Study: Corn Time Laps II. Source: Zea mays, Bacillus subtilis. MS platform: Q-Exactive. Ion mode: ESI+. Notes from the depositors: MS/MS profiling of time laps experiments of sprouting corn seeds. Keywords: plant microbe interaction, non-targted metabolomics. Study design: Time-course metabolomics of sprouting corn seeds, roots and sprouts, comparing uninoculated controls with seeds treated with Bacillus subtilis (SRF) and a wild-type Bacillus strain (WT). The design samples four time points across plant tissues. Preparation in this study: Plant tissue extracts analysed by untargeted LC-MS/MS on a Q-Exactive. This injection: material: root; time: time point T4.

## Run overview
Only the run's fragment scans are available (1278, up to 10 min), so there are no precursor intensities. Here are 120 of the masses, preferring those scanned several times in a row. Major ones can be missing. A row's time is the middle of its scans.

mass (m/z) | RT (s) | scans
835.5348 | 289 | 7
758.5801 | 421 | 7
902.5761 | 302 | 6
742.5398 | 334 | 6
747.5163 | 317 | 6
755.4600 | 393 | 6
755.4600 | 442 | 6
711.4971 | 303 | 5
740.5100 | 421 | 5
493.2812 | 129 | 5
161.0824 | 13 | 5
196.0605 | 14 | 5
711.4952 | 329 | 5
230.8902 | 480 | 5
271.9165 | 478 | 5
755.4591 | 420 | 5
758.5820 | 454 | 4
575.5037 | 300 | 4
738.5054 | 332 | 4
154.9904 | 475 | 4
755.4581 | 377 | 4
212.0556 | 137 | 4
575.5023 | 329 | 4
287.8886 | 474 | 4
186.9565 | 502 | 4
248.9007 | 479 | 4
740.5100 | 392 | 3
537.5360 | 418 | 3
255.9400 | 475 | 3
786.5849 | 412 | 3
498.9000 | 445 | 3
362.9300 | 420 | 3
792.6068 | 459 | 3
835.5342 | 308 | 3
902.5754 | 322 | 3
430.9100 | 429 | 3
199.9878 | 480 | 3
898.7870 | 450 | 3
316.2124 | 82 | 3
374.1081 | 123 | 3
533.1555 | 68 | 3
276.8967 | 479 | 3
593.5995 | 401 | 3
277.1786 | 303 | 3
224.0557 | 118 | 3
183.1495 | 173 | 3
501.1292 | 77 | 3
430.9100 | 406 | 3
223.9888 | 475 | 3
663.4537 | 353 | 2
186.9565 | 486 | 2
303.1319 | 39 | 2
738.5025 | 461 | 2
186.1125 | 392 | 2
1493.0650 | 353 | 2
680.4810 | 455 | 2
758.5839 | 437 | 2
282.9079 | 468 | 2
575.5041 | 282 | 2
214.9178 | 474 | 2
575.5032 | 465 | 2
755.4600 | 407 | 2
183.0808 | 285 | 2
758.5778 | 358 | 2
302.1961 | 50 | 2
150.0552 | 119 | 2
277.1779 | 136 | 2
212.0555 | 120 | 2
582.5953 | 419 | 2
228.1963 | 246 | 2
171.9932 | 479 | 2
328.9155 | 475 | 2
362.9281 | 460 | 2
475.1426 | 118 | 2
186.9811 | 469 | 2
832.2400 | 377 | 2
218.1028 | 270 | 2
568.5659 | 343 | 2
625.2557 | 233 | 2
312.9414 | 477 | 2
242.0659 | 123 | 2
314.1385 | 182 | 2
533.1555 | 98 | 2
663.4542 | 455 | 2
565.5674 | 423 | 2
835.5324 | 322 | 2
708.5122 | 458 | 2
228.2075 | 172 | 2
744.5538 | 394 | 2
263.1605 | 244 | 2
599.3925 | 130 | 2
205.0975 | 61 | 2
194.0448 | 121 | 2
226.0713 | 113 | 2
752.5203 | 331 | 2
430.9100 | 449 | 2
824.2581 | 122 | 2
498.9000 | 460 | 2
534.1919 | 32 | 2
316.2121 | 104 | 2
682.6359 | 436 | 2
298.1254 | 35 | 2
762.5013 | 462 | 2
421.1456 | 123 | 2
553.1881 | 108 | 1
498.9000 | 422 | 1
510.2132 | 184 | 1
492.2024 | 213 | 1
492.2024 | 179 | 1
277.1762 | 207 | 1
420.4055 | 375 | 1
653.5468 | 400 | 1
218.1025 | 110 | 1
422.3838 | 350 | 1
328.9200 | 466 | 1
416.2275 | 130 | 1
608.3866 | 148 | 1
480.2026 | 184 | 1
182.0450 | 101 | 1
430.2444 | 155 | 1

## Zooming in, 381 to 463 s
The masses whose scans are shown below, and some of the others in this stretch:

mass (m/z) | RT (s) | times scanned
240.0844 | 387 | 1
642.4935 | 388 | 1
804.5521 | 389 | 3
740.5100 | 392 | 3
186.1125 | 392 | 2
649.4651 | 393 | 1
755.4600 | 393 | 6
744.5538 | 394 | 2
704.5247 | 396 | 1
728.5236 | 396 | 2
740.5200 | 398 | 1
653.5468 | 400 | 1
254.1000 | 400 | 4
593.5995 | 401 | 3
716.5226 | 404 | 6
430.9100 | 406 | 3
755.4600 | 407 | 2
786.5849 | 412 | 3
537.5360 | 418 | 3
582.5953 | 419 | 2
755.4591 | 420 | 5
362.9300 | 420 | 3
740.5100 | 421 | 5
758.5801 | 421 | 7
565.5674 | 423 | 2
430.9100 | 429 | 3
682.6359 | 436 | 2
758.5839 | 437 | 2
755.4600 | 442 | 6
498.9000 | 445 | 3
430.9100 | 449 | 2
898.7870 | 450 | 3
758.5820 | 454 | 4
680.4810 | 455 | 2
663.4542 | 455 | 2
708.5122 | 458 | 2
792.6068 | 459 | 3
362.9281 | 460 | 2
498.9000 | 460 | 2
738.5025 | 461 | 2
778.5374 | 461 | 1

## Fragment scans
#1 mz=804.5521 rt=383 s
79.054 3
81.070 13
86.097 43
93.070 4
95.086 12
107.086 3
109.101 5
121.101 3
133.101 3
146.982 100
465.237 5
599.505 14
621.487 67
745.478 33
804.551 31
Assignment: Composition C44H80NNaO8P+; not identified further.
Peak formulas, by exact mass: 81.070 = C6H9+ | 86.097 = C5H12N+ | 93.070 = C7H9+ | 95.086 = C7H11+ | 109.101 = C8H13+ | 146.982 = C2H5NaO4P+ | 465.237 = C23H39NaO6P+ | 599.505 = C39H67O4+ | 745.478 = C41H71NaO8P+ (C3H9N lost) | 804.551 = C44H80NNaO8P+ (precursor)

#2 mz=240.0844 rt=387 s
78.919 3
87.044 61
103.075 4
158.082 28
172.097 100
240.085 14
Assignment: Likely formula C9H15NO5 ([M+Na]+, ion C9H15NNaO5+). Likely class: Carboxylic acids and derivatives. This ion alone may not settle the call.
Peak formulas, by exact mass: 87.044 = C4H7O2+ | 103.075 = C5H11O2+ | 158.082 = C7H12NO3+ (C2H3NaO2 lost) | 172.097 = C8H14NO3+ (CHNaO2 lost) | 240.085 = C9H15NNaO5+ (precursor)

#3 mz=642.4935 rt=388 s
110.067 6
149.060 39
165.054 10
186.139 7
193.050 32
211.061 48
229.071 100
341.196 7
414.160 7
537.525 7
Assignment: Best ion formula, uncertain: C36H68NO8+.
Chance of each structure for C36H64O8 [M+NH4]+: CC(C)CCCCCCCCCCOC(=O)C1CC(C(=O)O)C(C(=O)O)CC1C(=O)OCCCCCCCCCCC(C)C 0.11 | none of these 0.89
Peak formulas, by exact mass: 149.060 = C9H9O2+ | 165.054 = C9H9O3+ | 193.050 = C10H9O4+ | 211.061 = C10H11O5+ | 229.071 = C10H13O6+ | 341.196 = C18H29O6+

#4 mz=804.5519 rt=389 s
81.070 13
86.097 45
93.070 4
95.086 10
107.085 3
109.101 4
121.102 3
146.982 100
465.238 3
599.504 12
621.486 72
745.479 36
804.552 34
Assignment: Composition C44H80NNaO8P+; not identified further. Likely class: Glycerophospholipids.
Peak formulas, by exact mass: 81.070 = C6H9+ | 86.097 = C5H12N+ | 95.086 = C7H11+ | 146.982 = C2H5NaO4P+ | 745.479 = C41H71NaO8P+ (C3H9N lost) | 804.552 = C44H80NNaO8P+ (precursor)

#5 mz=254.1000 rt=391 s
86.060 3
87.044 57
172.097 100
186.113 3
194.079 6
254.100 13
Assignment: [M+Na]+ of C10H17NO5; best candidate, uncertain: 2-[acetyl(2-acetyloxyethyl)amino]ethyl acetate, CC(=O)OCCN(CCOC(C)=O)C(C)=O.
Chance of each structure for C10H17NO5 [M+Na]+: 2-[acetyl(2-acetyloxyethyl)amino]ethyl acetate, CC(=O)OCCN(CCOC(C)=O)C(C)=O 0.65 | none of these 0.35
Peak formulas, by exact mass: 87.044 = C4H7O2+ | 172.097 = C8H14NO3+ (C2H3NaO2 lost) | 194.079 = C8H13NNaO3+ (C2H4O2 lost) | 254.100 = C10H17NNaO5+ (precursor)

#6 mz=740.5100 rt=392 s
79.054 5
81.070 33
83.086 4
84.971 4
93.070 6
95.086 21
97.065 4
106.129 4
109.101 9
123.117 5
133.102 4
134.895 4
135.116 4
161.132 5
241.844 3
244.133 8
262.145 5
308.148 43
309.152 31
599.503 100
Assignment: Low-mass fragments fit 123.117 C9H15+, 109.101 C8H13+, 95.086 C7H11+, 93.070 C7H9+, 81.070 C6H9+. Tentative formulas, best first: C44H70NO8+ 0.50. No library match.

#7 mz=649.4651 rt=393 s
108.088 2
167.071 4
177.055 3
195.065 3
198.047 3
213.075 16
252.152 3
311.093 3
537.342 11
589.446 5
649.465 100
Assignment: Likely formula C36H66O8 ([M+Na]+, ion C36H66NaO8+).
Peak formulas, by exact mass: 167.071 = C9H11O3+ | 177.055 = C10H9O3+ | 195.065 = C10H11O4+ | 213.075 = C10H13O5+ | 252.152 = C18H20O+• | 537.342 = C28H50NaO8+ | 649.465 = C36H66NaO8+ (precursor)

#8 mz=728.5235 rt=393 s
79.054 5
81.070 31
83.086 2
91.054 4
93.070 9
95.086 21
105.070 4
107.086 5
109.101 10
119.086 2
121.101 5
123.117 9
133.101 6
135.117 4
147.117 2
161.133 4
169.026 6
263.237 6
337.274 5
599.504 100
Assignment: [M+NH4]+ of C40H71O8P; probably CCCCCC=CCC=CCCCCCCCC(=O)OCC(COP(=O)(O)OC)OC(=O)CCCCCCCC=CCC=CCCCCC or a near isomer. Likely class: Glycerophospholipids.
Peak formulas, by exact mass: 79.054 = C6H7+ | 81.070 = C6H9+ | 91.054 = C7H7+ | 93.070 = C7H9+ | 95.086 = C7H11+ | 107.086 = C8H11+ | 109.101 = C8H13+ | 121.101 = C9H13+ | 123.117 = C9H15+ | 133.101 = C10H13+ | 161.133 = C12H17+ | 169.026 = C4H10O5P+ | 263.237 = C18H31O+ | 337.274 = C21H37O3+ | 599.504 = C39H67O4+

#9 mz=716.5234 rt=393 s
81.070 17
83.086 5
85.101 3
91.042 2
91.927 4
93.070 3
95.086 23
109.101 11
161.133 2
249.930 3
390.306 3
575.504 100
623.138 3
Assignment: Fragments are those of a phosphatidylethanolamine. Mass fits PE 34:2, C39H74NO8P, as [M+H]+.
Peak formulas, by exact mass: 81.070 = C6H9+ | 83.086 = C6H11+ | 95.086 = C7H11+ | 109.101 = C8H13+ | 575.504 = C37H67O4+

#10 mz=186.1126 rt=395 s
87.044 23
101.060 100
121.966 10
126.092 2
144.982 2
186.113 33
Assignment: Composition C9H16NO3+; not identified further.
Peak formulas, by exact mass: 87.044 = C4H7O2+ (C5H9NO lost) | 101.060 = C5H9O2+ (C4H7NO lost) | 186.113 = C9H16NO3+ (precursor)

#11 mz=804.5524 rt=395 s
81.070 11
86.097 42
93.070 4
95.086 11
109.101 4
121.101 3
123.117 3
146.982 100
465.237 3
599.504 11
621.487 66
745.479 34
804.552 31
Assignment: Composition C44H80NNaO8P+; not identified further.
Peak formulas, by exact mass: 81.070 = C6H9+ | 86.097 = C5H12N+ | 95.086 = C7H11+ | 146.982 = C2H5NaO4P+ | 745.479 = C41H71NaO8P+ (C3H9N lost) | 804.552 = C44H80NNaO8P+ (precursor)

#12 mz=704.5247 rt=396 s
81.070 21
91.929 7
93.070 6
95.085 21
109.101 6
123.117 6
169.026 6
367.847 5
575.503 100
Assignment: Tentatively CCCCCC=CCC=CCCCCCCCC(=O)OC(COC(=O)CCCCCCCCCCCCCCC)COP(=O)(O)OC or a related isomer (C38H71O8P, [M+NH4]+). Likely class: Glycerophospholipids.
Peak formulas, by exact mass: 81.070 = C6H9+ | 93.070 = C7H9+ | 95.085 = C7H11+ | 109.101 = C8H13+ | 123.117 = C9H15+ | 169.026 = C4H10O5P+ | 575.503 = C37H67O4+

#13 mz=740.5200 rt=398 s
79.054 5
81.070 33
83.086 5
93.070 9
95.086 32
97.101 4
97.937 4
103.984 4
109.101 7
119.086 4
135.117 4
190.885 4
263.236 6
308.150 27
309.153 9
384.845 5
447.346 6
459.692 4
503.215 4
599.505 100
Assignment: Fragments are those of a phosphatidylethanolamine. Mass fits PE 36:4, C41H74NO8P, as [M+H]+.
Peak formulas, by exact mass: 79.054 = C6H7+ | 81.070 = C6H9+ | 83.086 = C6H11+ | 93.070 = C7H9+ | 95.086 = C7H11+ | 97.101 = C7H13+ | 109.101 = C8H13+ | 119.086 = C9H11+ | 135.117 = C10H15+ | 263.236 = C18H31O+ | 308.150 = C16H22NO5+ | 447.346 = C28H47O4+ | 599.505 = C39H67O4+

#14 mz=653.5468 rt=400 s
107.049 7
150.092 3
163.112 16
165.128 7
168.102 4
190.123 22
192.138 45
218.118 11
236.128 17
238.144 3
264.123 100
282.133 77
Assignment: Tentative formulas, best first: C38H73N2O6+ 0.63. If C38H73N2O6+: peaks explained: 282.133 C14H20NO5+, 264.123 C14H18NO4+, 236.128 C13H18NO3+, 218.118 C13H16NO2+, 192.138 C12H18NO+, 190.123 C12H16NO+, 165.128 C11H17O+, 163.112 C11H15O+, 107.049 C7H7O+. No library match.

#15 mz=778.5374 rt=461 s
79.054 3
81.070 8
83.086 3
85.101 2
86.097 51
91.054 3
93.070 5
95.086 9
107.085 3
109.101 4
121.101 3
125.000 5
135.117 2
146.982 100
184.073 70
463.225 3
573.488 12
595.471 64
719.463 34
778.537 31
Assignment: Likely formula C42H78NO8P ([M+Na]+, ion C42H78NNaO8P+).
Peak formulas, by exact mass: 81.070 = C6H9+ | 86.097 = C5H12N+ | 93.070 = C7H9+ | 95.086 = C7H11+ | 109.101 = C8H13+ | 146.982 = C2H5NaO4P+ | 719.463 = C39H69NaO8P+ (C3H9N lost) | 778.537 = C42H78NNaO8P+ (precursor)

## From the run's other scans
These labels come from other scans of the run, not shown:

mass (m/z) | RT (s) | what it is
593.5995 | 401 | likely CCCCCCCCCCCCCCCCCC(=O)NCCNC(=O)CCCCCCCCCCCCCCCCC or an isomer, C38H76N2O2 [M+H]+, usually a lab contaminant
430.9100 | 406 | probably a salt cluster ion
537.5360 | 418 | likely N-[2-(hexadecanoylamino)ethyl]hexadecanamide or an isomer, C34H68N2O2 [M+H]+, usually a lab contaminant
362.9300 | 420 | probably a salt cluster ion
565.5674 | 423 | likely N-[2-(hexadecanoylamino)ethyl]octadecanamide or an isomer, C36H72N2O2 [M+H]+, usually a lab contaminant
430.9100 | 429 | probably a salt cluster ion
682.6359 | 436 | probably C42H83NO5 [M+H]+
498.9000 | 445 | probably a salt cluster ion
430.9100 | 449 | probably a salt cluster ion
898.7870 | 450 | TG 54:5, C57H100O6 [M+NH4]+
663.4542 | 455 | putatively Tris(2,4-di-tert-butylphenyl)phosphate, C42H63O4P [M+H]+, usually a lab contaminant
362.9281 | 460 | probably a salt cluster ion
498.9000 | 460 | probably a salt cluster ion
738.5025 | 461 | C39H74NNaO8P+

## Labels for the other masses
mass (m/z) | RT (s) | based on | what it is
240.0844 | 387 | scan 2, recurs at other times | probably C9H15NO5 [M+Na]+ (perhaps background, or a peak's tail)
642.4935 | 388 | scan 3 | tentatively C36H68NO8+
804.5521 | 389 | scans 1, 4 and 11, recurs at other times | C44H80NNaO8P+ (perhaps background, or a peak's tail)
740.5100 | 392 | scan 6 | not assigned
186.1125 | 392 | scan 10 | C9H16NO3+
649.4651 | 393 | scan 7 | probably C36H66O8 [M+Na]+
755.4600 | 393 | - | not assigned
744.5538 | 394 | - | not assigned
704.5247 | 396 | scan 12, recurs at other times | tentatively CCCCCC=CCC=CCCCCCCCC(=O)OC(COC(=O)CCCCCCCCCCCCCCC)COP(=O)(O)OC or an isomer, C38H71O8P [M+NH4]+ (perhaps background, or a peak's tail)
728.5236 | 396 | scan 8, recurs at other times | likely CCCCCC=CCC=CCCCCCCCC(=O)OCC(COP(=O)(O)OC)OC(=O)CCCCCCCC=CCC=CCCCCC or an isomer, C40H71O8P [M+NH4]+ (perhaps background, or a peak's tail)
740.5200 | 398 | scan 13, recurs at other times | PE 36:4, C41H74NO8P [M+H]+ (perhaps background, or a peak's tail)
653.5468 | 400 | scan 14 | not assigned
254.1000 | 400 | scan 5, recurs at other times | tentatively 2-[acetyl(2-acetyloxyethyl)amino]ethyl acetate, C10H17NO5 [M+Na]+, usually a lab contaminant (perhaps background, or a peak's tail)
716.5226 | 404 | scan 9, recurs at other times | PE 34:2, C39H74NO8P [M+H]+ (perhaps background, or a peak's tail)
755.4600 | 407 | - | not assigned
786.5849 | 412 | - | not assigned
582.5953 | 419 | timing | probably [M+NH4]+ of the molecule that gives 565.5674 (likely N-[2-(hexadecanoylamino)ethyl]octadecanamide or an isomer), usually a lab contaminant
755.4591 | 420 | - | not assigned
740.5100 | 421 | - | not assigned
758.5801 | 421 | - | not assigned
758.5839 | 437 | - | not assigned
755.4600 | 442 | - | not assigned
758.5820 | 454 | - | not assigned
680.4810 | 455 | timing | probably [M+NH4]+ of the molecule that gives 663.4542 (putatively Tris(2,4-di-tert-butylphenyl)phosphate), usually a lab contaminant
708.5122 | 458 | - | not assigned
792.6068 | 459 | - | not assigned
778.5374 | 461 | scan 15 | probably C42H78NO8P [M+Na]+

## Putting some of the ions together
- At 423 s, 2 masses probably come from one molecule, likely N-[2-(hexadecanoylamino)ethyl]octadecanamide or an isomer (C36H72N2O2), usually a lab contaminant: 565.5674 [M+H]+ and 582.5953 [M+NH4]+.
- At 455 s, 2 masses probably come from one molecule, putatively Tris(2,4-di-tert-butylphenyl)phosphate (C42H63O4P), usually a lab contaminant: 663.4542 [M+H]+ and 680.4810 [M+NH4]+.